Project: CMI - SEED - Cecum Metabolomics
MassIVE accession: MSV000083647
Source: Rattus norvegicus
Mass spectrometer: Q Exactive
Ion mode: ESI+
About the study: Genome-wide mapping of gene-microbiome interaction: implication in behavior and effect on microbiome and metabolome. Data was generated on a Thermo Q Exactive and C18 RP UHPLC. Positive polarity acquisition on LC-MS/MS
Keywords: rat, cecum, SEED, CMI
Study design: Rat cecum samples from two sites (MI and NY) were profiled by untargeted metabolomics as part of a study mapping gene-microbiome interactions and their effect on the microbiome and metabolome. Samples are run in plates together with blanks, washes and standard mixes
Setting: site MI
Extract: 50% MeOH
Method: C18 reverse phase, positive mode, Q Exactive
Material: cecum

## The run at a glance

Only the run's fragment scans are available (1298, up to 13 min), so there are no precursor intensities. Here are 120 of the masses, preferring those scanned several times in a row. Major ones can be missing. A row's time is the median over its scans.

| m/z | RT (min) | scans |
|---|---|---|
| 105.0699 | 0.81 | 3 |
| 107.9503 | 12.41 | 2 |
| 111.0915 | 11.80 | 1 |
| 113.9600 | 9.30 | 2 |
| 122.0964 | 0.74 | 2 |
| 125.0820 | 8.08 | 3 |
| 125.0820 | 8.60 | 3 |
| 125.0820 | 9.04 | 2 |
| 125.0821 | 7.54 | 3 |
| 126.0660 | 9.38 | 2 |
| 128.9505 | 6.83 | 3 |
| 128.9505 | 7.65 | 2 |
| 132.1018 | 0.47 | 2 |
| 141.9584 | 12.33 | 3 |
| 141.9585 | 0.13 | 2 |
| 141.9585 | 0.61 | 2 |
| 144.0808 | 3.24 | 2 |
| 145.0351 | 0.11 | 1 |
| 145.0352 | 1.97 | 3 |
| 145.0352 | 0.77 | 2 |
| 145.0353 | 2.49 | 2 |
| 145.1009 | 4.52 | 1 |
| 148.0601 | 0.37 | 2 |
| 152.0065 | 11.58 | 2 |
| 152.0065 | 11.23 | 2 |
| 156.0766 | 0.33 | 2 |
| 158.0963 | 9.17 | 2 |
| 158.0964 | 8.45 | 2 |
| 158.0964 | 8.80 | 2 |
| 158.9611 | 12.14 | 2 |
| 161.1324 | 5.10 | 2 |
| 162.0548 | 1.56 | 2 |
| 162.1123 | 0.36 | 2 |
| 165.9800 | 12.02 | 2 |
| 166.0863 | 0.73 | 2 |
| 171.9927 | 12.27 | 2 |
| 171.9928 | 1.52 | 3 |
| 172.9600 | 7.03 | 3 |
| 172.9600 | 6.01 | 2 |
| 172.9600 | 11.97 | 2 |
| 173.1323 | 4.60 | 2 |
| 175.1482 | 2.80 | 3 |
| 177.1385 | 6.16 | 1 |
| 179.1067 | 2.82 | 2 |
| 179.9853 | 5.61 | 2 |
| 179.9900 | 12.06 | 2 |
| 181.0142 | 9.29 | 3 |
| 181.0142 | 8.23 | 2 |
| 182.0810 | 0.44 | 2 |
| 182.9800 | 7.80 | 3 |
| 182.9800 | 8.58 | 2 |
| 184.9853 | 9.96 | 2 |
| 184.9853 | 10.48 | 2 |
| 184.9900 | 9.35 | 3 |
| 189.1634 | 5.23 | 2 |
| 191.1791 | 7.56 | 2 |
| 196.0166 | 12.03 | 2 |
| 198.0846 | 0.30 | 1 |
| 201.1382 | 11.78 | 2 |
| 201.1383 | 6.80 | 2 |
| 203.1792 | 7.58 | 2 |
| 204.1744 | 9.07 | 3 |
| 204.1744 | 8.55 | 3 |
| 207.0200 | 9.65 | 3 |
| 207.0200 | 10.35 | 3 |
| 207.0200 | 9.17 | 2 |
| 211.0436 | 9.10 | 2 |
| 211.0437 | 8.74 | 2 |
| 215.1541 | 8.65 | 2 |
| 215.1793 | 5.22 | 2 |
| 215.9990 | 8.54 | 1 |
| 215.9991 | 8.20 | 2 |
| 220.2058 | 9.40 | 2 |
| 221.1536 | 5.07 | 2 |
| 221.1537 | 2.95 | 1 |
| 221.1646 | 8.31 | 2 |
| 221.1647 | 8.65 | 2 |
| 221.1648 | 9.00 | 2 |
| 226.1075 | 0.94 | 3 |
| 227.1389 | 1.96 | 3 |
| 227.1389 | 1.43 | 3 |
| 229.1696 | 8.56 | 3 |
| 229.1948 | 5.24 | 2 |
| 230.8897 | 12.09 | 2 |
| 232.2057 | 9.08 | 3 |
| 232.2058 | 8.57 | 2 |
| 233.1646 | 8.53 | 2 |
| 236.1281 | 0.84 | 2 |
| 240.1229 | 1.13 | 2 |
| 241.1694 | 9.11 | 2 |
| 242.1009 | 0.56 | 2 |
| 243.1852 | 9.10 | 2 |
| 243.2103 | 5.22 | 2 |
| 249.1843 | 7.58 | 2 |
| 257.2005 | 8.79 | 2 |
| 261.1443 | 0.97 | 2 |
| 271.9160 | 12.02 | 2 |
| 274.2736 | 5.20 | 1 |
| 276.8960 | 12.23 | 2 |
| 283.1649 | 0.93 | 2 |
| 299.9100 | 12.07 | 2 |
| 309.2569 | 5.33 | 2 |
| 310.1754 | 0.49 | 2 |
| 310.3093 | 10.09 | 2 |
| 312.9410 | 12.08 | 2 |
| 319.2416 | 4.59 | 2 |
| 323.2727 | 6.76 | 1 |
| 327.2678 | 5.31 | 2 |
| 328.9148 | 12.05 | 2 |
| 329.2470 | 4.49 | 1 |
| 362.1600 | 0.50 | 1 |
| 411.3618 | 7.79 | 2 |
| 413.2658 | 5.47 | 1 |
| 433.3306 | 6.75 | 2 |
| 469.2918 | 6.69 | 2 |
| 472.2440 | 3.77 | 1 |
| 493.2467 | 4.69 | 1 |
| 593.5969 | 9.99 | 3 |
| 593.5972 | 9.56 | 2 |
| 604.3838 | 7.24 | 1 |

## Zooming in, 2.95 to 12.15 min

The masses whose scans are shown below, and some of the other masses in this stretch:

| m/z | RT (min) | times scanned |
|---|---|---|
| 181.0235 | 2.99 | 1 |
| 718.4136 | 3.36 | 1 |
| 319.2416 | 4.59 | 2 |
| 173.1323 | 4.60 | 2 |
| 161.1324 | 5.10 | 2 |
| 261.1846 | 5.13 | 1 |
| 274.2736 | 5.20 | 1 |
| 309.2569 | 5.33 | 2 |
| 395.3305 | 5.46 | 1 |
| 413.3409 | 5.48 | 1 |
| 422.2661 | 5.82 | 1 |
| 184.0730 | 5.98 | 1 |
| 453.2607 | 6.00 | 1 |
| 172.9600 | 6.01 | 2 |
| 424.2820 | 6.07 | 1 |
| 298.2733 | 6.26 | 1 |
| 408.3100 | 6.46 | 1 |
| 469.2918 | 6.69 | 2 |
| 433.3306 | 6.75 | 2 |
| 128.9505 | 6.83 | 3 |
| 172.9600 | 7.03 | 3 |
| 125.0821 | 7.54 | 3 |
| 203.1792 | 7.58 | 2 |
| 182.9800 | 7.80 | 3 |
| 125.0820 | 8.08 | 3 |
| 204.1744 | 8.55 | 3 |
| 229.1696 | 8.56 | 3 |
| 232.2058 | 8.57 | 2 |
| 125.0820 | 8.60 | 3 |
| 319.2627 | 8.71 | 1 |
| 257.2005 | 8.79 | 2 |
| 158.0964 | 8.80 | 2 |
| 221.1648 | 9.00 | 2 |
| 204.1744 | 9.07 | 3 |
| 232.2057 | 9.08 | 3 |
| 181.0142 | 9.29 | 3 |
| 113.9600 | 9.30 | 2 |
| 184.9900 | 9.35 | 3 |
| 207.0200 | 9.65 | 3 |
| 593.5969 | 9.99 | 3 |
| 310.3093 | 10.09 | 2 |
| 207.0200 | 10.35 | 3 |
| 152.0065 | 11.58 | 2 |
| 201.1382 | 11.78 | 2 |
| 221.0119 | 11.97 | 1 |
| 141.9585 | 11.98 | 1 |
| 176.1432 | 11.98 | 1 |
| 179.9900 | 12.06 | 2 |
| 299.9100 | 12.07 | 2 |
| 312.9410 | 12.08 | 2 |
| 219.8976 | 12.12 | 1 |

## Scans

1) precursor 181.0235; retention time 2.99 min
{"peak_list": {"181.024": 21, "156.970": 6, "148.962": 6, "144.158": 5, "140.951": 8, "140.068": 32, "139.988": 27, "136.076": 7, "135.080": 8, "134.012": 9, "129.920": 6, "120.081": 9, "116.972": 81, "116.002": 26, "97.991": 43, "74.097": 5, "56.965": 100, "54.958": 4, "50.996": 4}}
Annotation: No formula scored well. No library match.

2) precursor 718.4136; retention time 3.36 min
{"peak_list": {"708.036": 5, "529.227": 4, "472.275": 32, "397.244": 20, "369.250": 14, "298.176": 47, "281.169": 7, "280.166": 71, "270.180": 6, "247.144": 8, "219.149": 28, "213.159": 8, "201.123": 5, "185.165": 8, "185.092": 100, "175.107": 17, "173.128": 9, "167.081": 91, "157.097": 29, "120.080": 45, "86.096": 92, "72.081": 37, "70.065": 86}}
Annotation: Ion C35H56N7O9+, likely [M+H]+ of C35H55N7O9; structure open. Confidence 0.73.

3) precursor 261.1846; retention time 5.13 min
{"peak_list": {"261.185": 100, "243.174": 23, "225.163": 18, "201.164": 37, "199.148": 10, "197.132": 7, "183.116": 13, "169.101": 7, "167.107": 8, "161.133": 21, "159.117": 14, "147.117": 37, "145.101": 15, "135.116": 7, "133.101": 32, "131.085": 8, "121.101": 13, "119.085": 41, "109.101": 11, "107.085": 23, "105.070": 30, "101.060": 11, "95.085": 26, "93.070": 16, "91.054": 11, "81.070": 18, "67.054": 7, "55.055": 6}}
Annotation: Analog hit: Walleminone | C=C1CC(O)C(O)C(C)C(=O)CC2C1CC2(C)C | [M+H-H2O]+ | delta +26.0157 | +C2H2. That gives C17H25O2+. Probably C2H2 more (two carbons and a double bond); the site is not known. The link is tentative.

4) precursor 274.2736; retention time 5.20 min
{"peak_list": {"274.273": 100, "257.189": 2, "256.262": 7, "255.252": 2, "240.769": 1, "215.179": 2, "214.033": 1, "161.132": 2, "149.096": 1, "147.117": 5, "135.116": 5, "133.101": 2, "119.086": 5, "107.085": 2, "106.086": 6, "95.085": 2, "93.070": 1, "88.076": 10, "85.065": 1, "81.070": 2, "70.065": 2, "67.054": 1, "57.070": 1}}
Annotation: Ion formula C16H36NO2+; adduct and structure open. Confidence 1.00. Likely class: Fatty Acyls.

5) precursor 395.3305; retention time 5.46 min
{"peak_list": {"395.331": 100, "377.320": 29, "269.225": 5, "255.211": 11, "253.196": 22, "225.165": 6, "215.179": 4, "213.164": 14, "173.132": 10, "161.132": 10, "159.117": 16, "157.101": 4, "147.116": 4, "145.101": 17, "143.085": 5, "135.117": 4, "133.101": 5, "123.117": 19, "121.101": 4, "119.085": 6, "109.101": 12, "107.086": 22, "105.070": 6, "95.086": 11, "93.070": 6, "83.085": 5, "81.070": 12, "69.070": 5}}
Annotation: Ion formula C28H43O+; adduct and structure open. Confidence 1.00. Likely class: Steroids and steroid derivatives.

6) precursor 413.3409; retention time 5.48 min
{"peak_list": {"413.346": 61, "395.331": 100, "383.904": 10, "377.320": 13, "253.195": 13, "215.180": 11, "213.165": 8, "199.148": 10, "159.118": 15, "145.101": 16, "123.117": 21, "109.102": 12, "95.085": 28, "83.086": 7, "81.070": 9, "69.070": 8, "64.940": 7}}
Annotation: Ion formula C28H45O2+; adduct and structure open. Confidence 1.00. Likely class: Steroids and steroid derivatives.

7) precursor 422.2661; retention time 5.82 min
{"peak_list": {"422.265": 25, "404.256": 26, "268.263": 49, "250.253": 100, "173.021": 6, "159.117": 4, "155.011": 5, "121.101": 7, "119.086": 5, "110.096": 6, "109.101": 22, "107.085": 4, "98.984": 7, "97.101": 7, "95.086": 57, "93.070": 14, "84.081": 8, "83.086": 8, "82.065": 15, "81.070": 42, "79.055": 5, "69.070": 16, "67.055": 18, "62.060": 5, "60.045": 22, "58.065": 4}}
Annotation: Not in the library, but it fragments like LPE O-18:2 offset by -42.0470 = -C3H6. Ion C20H41NO6P+, neutral C20H40NO6P. The scaffold is a hypothesis.

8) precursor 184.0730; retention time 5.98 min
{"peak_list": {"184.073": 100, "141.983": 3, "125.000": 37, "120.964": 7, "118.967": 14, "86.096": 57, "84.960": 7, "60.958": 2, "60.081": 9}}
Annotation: Ion formula C5H15NO4P+; adduct and structure open. Confidence 1.00.

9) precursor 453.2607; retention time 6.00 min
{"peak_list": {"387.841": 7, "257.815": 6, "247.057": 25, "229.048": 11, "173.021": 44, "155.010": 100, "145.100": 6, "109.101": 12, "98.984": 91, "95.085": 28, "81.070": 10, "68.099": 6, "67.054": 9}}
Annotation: Ion C21H42O8P+, likely [M+H]+ of C21H41O8P; structure open. Confidence 0.84. Likely class: Glycerophospholipids.

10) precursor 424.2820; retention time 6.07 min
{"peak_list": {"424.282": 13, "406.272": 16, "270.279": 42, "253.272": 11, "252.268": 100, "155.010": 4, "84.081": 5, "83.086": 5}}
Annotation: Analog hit: LPE O-16:1 | [M+H]+ | delta -14.0157 | -CH2. That gives C20H42NO6P ([M+H]+). Probably one CH2 fewer (demethylated form or lower homolog); the site is not known. The formula is firmer than the structure.

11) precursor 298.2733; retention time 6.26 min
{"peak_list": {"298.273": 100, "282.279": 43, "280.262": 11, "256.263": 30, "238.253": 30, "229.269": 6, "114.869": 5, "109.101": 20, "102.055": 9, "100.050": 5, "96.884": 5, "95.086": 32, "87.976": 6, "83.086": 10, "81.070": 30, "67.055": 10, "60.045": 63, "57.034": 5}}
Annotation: Ion formula C18H36NO2+; adduct and structure open. Confidence 1.00.

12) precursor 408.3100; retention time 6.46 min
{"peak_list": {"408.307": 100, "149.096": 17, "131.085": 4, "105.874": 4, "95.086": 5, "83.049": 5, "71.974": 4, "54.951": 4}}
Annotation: Fragments with one fitting formula: 149.096 C10H13O+, 131.085 C10H11+, 95.086 C7H11+, 83.049 C5H7O+. Tentative formulas, best first: C24H42NO4+ 0.57. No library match.

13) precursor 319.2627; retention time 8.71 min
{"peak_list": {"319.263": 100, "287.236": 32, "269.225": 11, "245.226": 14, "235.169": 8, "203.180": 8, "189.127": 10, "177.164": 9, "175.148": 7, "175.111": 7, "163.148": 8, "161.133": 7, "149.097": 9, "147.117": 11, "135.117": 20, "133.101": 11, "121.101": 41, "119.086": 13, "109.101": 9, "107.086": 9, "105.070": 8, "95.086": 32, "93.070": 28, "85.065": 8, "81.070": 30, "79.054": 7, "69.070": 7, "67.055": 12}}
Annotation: Mass differences fit CH4O to 287.236. Tentatively the lipid FA 20:3;O methyl ester (C21H36O3, [M+H-H2O]+). Confidence 0.72.

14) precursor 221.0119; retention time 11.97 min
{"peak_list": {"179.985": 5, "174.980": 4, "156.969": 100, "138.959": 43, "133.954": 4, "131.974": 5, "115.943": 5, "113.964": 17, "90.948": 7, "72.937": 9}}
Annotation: Likely inorganic or metal-containing ion. Confidence 0.80.

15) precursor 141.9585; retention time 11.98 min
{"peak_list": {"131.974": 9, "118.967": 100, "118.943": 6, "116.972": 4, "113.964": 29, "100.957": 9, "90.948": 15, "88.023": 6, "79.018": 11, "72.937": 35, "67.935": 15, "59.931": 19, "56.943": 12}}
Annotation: Likely inorganic or metal-containing ion. Confidence 0.80.

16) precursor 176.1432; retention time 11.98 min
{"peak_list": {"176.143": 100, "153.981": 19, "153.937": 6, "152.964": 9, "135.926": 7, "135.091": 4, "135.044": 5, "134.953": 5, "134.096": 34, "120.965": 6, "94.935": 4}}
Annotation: Likely inorganic or metal-containing ion. Confidence 0.80.

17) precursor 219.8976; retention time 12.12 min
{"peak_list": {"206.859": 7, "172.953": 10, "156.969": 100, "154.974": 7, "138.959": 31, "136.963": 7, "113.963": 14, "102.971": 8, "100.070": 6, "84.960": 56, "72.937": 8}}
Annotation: Likely inorganic or metal-containing ion. Confidence 0.80.

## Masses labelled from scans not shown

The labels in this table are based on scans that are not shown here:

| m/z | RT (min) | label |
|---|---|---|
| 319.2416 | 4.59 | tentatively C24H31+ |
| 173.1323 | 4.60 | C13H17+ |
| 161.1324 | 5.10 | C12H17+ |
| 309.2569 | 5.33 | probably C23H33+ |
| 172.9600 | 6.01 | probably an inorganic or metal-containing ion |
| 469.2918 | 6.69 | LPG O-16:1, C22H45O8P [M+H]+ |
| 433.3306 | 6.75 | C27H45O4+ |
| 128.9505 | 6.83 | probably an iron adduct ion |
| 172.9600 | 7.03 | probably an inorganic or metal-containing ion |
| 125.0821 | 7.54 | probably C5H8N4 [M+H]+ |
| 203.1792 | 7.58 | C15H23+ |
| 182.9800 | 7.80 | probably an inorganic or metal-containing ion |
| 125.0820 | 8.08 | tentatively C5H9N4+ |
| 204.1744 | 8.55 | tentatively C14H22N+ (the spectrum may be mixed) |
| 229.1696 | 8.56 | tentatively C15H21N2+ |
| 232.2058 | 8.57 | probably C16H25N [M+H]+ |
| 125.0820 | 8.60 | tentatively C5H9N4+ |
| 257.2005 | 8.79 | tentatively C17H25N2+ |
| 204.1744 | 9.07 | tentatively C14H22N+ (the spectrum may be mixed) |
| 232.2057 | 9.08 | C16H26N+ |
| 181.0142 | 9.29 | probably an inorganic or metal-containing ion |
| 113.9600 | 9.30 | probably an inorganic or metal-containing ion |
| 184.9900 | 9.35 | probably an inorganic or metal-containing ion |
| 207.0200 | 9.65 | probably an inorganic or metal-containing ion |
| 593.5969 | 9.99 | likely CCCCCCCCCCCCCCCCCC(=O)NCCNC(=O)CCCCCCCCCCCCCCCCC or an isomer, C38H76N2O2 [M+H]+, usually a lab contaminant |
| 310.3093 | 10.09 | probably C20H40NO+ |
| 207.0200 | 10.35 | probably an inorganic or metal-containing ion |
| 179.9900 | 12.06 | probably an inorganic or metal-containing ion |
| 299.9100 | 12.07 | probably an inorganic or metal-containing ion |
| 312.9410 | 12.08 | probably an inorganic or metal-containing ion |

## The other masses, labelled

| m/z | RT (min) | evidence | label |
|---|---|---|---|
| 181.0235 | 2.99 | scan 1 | unlabelled |
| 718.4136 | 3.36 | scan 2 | probably C35H55N7O9 [M+H]+ |
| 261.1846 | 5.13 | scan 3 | C17H25O2+ |
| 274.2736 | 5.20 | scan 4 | C16H36NO2+ |
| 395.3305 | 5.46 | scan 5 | C28H43O+ |
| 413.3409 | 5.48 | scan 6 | C28H45O2+ |
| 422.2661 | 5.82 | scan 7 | C20H41NO6P+ |
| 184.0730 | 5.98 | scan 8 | C5H15NO4P+ |
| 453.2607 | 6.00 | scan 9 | probably C21H41O8P [M+H]+ |
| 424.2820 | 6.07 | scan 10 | probably C20H42NO6P [M+H]+ |
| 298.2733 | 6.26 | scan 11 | C18H36NO2+ |
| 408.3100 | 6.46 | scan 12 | unlabelled |
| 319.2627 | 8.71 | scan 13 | tentatively FA 20:3;O methyl ester, C21H36O3 [M+H-H2O]+ |
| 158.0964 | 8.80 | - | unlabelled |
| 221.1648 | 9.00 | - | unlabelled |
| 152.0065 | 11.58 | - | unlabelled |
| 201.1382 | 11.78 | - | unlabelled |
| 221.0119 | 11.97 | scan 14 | probably an inorganic or metal-containing ion |
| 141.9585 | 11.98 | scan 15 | probably an inorganic or metal-containing ion |
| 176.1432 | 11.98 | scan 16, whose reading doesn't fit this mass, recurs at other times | unlabelled (perhaps background, or a peak's tail) |
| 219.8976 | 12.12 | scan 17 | probably an inorganic or metal-containing ion |